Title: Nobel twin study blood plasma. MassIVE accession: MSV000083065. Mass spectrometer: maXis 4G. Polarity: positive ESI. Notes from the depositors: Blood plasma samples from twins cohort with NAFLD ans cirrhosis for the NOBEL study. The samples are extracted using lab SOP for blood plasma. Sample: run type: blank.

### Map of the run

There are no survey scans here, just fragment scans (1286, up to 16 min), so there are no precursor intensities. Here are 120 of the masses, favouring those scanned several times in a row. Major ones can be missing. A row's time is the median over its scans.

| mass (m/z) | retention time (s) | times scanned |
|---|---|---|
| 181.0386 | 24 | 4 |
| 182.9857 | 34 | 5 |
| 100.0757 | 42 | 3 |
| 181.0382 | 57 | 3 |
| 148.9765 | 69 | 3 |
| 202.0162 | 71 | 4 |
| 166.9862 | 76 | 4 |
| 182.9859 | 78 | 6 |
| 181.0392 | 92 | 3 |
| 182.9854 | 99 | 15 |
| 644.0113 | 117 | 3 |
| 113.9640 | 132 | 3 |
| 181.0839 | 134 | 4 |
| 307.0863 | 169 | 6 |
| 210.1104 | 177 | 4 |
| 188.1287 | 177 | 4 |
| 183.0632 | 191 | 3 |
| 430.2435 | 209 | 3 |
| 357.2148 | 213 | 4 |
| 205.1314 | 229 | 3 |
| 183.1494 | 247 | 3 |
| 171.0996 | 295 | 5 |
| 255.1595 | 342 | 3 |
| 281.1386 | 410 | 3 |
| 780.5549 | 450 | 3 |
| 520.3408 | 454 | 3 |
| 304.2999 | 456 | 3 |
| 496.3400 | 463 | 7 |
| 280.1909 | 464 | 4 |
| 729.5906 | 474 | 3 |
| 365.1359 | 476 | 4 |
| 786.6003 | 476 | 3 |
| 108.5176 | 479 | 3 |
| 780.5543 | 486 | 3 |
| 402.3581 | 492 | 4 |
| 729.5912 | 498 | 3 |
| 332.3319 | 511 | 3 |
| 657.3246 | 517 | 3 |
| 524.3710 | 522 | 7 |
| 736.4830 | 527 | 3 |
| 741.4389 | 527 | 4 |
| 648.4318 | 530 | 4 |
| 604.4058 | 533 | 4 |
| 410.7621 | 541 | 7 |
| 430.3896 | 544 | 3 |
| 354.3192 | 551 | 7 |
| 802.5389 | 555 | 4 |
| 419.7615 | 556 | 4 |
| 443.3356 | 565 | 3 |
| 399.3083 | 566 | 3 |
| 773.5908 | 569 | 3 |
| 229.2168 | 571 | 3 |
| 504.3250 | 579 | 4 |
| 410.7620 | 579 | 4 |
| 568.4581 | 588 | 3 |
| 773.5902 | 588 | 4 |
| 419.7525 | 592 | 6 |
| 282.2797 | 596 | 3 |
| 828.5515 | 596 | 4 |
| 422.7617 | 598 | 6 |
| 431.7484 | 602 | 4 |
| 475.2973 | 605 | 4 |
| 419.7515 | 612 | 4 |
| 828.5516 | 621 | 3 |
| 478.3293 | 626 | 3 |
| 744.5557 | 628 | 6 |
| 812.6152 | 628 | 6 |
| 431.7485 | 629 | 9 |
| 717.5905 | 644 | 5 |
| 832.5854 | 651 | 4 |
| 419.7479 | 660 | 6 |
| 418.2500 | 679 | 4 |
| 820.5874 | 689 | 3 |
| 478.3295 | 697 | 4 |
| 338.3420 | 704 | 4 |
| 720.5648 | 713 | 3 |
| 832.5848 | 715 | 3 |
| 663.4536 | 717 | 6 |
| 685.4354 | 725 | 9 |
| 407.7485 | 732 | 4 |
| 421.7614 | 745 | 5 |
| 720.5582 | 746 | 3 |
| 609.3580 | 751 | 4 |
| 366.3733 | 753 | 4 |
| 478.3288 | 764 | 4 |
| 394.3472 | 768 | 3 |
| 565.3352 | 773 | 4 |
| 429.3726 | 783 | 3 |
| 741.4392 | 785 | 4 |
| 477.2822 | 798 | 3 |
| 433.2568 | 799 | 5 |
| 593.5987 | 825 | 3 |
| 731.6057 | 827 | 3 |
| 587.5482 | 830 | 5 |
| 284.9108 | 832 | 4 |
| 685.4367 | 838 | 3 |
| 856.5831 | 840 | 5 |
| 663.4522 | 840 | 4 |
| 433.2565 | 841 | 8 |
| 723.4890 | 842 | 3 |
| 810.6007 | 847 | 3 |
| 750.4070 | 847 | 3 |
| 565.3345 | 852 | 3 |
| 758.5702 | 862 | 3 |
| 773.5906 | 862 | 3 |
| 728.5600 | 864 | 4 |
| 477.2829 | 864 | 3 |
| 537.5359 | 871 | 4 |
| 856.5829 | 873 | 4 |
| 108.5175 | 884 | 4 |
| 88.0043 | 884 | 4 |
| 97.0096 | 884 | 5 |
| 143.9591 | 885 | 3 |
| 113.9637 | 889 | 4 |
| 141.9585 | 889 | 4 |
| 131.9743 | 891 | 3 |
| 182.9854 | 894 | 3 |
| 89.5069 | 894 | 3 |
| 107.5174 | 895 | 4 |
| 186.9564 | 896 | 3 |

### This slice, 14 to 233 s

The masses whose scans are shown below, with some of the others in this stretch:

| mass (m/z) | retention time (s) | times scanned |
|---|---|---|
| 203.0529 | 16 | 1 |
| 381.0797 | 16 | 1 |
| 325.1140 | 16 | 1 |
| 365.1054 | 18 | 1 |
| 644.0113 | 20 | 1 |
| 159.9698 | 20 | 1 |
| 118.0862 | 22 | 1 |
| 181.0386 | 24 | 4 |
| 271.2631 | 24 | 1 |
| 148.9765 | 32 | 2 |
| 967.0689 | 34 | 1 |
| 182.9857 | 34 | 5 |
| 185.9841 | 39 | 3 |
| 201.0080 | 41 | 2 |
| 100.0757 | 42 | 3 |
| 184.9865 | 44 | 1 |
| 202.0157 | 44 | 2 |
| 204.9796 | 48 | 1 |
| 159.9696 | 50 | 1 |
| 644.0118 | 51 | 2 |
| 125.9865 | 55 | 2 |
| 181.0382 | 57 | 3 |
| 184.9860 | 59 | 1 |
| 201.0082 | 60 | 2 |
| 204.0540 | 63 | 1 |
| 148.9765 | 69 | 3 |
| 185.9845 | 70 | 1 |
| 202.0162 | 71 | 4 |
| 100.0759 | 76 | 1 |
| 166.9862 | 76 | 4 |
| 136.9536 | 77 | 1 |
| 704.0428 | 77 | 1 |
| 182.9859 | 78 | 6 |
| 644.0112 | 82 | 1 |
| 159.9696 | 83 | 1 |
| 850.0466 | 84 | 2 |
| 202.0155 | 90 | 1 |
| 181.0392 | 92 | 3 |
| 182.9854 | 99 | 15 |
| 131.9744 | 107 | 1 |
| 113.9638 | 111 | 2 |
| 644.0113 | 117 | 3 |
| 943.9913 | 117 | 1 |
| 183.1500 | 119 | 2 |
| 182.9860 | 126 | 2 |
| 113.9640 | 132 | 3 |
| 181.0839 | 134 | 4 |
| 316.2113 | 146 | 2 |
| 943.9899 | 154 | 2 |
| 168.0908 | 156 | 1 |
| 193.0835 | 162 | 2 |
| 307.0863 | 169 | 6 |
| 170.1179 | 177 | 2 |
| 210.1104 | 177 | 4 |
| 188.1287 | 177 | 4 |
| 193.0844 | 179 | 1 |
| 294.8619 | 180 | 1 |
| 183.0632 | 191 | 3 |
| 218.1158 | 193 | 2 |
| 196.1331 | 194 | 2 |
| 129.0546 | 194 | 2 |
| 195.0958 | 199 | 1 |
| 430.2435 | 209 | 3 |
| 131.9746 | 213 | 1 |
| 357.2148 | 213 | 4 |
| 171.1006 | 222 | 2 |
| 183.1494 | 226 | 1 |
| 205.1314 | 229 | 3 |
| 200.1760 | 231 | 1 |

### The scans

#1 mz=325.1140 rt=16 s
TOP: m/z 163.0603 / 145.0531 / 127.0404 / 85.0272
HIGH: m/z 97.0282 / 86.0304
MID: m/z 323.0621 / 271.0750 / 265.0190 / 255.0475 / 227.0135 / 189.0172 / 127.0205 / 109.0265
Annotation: The ion is C12H21O10+. Some main peaks are unassigned, so the spectrum may be mixed.

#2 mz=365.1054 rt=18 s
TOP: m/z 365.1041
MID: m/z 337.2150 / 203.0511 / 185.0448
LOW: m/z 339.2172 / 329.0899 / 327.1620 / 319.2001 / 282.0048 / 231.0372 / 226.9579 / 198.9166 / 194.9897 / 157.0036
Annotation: Ion formula probably C12H22NaO11+.

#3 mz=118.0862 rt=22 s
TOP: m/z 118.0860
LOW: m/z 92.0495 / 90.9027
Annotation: Ion formula probably C5H12NO2+. This scan alone may not settle the call.

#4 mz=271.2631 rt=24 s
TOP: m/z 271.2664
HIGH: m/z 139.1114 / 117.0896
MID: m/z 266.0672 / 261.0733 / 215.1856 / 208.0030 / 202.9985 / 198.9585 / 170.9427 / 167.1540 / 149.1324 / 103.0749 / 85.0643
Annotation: No confident match or formula.

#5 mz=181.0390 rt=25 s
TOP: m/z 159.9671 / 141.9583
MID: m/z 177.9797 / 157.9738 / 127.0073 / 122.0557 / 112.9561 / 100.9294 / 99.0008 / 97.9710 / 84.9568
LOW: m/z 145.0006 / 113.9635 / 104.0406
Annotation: Likely inorganic or metal-containing ion. This scan alone may not settle the call.

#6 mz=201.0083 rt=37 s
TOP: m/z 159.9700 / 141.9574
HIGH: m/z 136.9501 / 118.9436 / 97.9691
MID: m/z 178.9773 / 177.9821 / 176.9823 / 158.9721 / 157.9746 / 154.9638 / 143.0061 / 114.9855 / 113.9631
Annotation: Likely inorganic or metal-containing ion.

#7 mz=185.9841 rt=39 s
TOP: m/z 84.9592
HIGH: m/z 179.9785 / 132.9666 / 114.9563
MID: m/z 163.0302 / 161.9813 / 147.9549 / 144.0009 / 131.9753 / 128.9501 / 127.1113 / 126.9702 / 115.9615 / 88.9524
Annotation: Likely inorganic or metal-containing ion.

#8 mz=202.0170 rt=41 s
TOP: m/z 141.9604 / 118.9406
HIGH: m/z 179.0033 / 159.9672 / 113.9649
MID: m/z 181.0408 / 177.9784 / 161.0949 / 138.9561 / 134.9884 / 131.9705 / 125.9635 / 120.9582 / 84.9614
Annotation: Likely inorganic or metal-containing ion.

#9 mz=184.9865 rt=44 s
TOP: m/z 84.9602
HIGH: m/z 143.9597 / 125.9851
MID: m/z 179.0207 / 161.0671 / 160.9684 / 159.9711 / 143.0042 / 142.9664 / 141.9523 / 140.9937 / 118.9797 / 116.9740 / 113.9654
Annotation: Likely inorganic or metal-containing ion.

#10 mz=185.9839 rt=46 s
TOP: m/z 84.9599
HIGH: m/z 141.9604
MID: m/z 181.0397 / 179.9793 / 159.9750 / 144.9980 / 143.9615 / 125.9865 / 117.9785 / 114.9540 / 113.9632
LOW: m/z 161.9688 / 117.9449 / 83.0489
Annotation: Likely inorganic or metal-containing ion.

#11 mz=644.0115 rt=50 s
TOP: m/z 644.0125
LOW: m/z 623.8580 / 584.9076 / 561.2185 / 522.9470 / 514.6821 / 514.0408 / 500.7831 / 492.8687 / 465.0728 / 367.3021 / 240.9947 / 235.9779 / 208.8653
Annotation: Likely inorganic or metal-containing ion.

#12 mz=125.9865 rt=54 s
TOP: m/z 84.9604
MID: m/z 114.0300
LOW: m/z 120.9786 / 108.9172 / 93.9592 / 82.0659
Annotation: Likely inorganic or metal-containing ion.

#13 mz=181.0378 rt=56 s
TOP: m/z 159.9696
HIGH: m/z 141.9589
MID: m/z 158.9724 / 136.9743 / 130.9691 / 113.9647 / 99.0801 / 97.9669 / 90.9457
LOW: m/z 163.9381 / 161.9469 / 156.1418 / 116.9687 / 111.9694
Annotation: Likely inorganic or metal-containing ion.

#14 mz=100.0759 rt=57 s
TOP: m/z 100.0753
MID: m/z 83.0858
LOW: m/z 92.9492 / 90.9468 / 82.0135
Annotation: The ion is C5H10NO+.

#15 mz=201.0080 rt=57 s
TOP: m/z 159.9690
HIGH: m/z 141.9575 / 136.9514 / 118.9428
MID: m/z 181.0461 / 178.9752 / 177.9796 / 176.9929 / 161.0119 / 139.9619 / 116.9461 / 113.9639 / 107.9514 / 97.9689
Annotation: Likely inorganic or metal-containing ion.

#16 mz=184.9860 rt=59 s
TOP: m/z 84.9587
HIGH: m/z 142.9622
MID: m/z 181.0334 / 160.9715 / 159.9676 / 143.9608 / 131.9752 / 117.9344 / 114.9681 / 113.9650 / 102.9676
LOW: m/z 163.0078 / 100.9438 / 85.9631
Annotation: Likely inorganic or metal-containing ion.

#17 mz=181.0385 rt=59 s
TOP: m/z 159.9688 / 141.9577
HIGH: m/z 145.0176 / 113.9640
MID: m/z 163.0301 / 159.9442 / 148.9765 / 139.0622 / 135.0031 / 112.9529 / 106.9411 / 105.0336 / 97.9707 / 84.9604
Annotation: Likely inorganic or metal-containing ion.

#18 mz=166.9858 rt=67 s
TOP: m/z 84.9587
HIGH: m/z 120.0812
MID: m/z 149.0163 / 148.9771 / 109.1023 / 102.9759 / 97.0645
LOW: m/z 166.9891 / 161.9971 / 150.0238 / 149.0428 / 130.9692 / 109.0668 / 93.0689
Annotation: Likely inorganic or metal-containing ion. This scan alone may not settle the call.

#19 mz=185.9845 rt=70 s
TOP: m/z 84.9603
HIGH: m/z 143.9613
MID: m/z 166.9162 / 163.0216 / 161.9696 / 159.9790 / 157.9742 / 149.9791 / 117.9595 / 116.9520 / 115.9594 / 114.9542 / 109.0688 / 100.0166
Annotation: Likely inorganic or metal-containing ion.

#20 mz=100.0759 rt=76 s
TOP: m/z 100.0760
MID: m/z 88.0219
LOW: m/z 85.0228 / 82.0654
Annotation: C5H10NO+; most likely C5H9NO as [M+H]+. No structure assigned.

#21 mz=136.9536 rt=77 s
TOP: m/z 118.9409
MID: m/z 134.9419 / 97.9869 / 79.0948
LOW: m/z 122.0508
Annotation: Likely inorganic or metal-containing ion.

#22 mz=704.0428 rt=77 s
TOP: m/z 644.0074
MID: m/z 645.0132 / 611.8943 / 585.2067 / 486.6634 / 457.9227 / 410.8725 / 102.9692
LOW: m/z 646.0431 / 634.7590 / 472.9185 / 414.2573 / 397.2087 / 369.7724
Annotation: Formula candidates: C19H22ClF3N3O20+, score 0.50.

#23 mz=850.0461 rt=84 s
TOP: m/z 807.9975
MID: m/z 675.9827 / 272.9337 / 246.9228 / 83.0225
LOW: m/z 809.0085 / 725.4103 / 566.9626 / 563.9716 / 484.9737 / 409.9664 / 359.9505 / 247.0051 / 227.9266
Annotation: Ion formula probably C36H25KN7O10S3+.
Peak assignments:
- 807.9975 C33H19KN7O10S3+ loss of C3H6
- 246.9228 C3KN2O9+
- 227.9266 C3H2NO7S2+

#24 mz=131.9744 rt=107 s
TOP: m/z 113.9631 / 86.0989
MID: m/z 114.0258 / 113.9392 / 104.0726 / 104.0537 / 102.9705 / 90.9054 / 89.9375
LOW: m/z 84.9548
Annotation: Likely inorganic or metal-containing ion.

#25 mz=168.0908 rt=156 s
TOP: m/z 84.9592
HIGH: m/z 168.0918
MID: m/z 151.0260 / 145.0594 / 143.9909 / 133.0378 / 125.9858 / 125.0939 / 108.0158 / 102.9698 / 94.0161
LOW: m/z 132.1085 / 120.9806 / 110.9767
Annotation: Unknown.

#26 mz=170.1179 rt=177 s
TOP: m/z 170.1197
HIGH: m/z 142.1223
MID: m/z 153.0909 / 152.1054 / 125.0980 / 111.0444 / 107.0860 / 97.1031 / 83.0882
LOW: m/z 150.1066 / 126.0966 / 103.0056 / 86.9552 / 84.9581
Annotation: Mass differences fit NH3 to 153.0909, CO to 142.1223, C3H9N to 111.0444. Formula candidates: C9H16NO2+, score 0.94. The first would be C9H15NO2 as [M+H]+. Assuming C9H16NO2+: fragment formulas: 153.0909 C9H13O2+, 142.1223 C8H16NO+, 111.0444 C6H7O2+, 107.0860 C8H11+.

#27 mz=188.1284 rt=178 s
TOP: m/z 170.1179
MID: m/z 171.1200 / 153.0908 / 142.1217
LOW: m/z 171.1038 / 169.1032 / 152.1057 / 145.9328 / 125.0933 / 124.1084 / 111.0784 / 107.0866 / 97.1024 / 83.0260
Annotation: C9H18NO3+; most likely C9H17NO3 as [M+H]+. No structure assigned. This scan alone may not settle the call.
Peak assignments:
- 170.1179 C9H16NO2+ loss of H2O
- 153.0908 C9H13O2+ loss of H2O + NH3
- 142.1217 C8H16NO+ loss of CH2O2
Structure candidates for C9H17NO3 [M+H]+, most likely first:
- 9-amino-9-oxononanoic acid, NC(=O)CCCCCCCC(=O)O (0.28)
- 3-(2-amino-2-oxoethyl)-5-methylhexanoic acid, CC(C)CC(CC(N)=O)CC(=O)O (0.05)
- other (0.67)

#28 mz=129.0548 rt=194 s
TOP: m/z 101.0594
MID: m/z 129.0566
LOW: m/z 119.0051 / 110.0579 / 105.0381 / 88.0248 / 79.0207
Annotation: C6H9O3+; most likely C6H8O3 as [M+H]+. No structure assigned.
Peak assignments:
- 101.0594 C5H9O2+ loss of CO
Structure candidates for C6H8O3 [M+H]+, most likely first:
- Furaneol, CC1=C(O)C(=O)C(C)O1 (0.37)
- 5-methylperoxypenta-2,4-dienal, COOC=CC=CC=O (0.09)
- [(E)-4-oxopent-2-en-3-yl] formate, CC=C(OC=O)C(C)=O (0.03)
- other (0.51)

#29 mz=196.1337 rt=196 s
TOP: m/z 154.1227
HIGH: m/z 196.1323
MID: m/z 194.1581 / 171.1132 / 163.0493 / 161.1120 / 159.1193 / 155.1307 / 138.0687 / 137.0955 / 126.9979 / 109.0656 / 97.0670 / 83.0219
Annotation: The ion is C11H18NO2+.
Peak assignments:
- 196.1323 C11H18NO2+ (precursor)
- 154.1227 C9H16NO+ loss of C2H2O
- 137.0955 C9H13O+ loss of C2H5NO
- 109.0656 C7H9O+ loss of C4H9NO

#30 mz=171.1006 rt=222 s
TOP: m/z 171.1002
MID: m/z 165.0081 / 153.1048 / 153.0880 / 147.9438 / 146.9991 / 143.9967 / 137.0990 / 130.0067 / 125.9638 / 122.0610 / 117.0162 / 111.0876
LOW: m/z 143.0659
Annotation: Ion formula probably C9H15O3+. This scan alone may not settle the call. Some main peaks are unassigned, so the spectrum may be mixed.

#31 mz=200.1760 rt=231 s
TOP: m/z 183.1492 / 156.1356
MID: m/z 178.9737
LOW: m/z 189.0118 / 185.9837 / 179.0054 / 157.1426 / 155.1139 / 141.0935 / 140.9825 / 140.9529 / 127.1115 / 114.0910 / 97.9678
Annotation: The ion is C10H22N3O+. This scan alone may not settle the call. Some main peaks are unassigned, so the spectrum may be mixed.

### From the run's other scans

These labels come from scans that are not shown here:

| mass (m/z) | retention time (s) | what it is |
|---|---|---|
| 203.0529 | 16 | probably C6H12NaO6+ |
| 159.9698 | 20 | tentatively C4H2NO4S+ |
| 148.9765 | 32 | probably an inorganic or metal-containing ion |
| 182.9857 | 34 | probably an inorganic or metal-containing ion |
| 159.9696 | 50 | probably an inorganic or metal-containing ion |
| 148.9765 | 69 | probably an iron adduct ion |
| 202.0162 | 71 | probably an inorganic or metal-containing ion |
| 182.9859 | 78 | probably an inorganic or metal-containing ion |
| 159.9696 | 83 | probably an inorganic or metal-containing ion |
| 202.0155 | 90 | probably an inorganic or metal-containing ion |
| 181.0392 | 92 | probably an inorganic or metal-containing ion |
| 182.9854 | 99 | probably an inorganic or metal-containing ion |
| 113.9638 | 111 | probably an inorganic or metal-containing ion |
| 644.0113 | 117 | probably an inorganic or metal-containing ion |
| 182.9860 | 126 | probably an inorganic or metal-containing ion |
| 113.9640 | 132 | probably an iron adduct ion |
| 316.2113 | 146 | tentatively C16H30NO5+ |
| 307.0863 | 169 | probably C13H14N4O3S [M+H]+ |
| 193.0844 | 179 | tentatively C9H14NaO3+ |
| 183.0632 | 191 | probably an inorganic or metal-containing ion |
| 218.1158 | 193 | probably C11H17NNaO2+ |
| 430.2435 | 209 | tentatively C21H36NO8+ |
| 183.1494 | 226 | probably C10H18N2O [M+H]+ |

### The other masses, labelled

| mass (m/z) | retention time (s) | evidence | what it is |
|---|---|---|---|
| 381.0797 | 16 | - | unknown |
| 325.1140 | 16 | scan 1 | probably C12H21O10+ (the spectrum may be mixed) |
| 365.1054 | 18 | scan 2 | tentatively C12H22NaO11+ |
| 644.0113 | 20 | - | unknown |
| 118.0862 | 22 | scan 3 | tentatively C5H12NO2+ |
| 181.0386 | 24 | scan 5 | probably an inorganic or metal-containing ion |
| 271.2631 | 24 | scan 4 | unknown |
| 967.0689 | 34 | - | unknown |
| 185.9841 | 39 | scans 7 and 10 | probably an inorganic or metal-containing ion |
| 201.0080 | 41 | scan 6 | probably an inorganic or metal-containing ion |
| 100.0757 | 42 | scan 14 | probably C5H10NO+ |
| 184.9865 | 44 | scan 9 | probably an inorganic or metal-containing ion |
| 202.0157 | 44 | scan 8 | probably an inorganic or metal-containing ion |
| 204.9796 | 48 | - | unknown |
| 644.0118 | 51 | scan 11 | probably an inorganic or metal-containing ion |
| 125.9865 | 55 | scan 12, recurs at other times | probably an inorganic or metal-containing ion (perhaps background, or a peak's tail) |
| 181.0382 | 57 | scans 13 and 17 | probably an inorganic or metal-containing ion |
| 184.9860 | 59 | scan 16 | probably an inorganic or metal-containing ion |
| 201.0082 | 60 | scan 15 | probably an inorganic or metal-containing ion |
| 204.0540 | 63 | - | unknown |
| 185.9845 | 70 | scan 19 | probably an inorganic or metal-containing ion |
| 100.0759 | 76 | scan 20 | probably C5H9NO [M+H]+ |
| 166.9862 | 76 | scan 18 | probably an inorganic or metal-containing ion |
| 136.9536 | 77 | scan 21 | probably an inorganic or metal-containing ion |
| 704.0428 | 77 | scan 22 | unknown |
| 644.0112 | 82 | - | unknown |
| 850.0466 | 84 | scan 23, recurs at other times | tentatively C36H25KN7O10S3+ (perhaps background, or a peak's tail) |
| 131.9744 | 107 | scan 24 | probably an inorganic or metal-containing ion |
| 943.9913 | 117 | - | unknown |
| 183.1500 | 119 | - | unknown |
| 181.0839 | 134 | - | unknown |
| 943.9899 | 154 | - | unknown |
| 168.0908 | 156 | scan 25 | unknown |
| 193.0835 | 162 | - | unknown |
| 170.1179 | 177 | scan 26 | unknown |
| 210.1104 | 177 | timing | probably [M+Na]+ of the molecule that gives 188.1287 (C9H17NO3) |
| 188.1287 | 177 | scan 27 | probably C9H17NO3 [M+H]+ |
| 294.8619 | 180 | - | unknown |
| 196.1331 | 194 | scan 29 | C11H18NO2+ |
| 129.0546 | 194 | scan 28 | probably C6H8O3 [M+H]+ |
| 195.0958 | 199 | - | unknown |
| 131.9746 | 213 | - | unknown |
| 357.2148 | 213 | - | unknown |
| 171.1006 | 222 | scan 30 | tentatively C9H15O3+ (the spectrum may be mixed) |
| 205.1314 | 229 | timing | probably [M+Na]+ of the molecule that gives 183.1494 (C10H18N2O) |
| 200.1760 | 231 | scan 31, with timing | probably [M+NH4]+ of the molecule that gives 183.1494 (C10H18N2O) |

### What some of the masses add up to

- At 177 s, 2 masses probably come from one molecule, C9H17NO3: 188.1287 [M+H]+ and 210.1104 [M+Na]+.
- At 226 s, 3 masses probably come from one molecule, C10H18N2O: 183.1494 [M+H]+, 205.1314 [M+Na]+ and 200.1760 [M+NH4]+.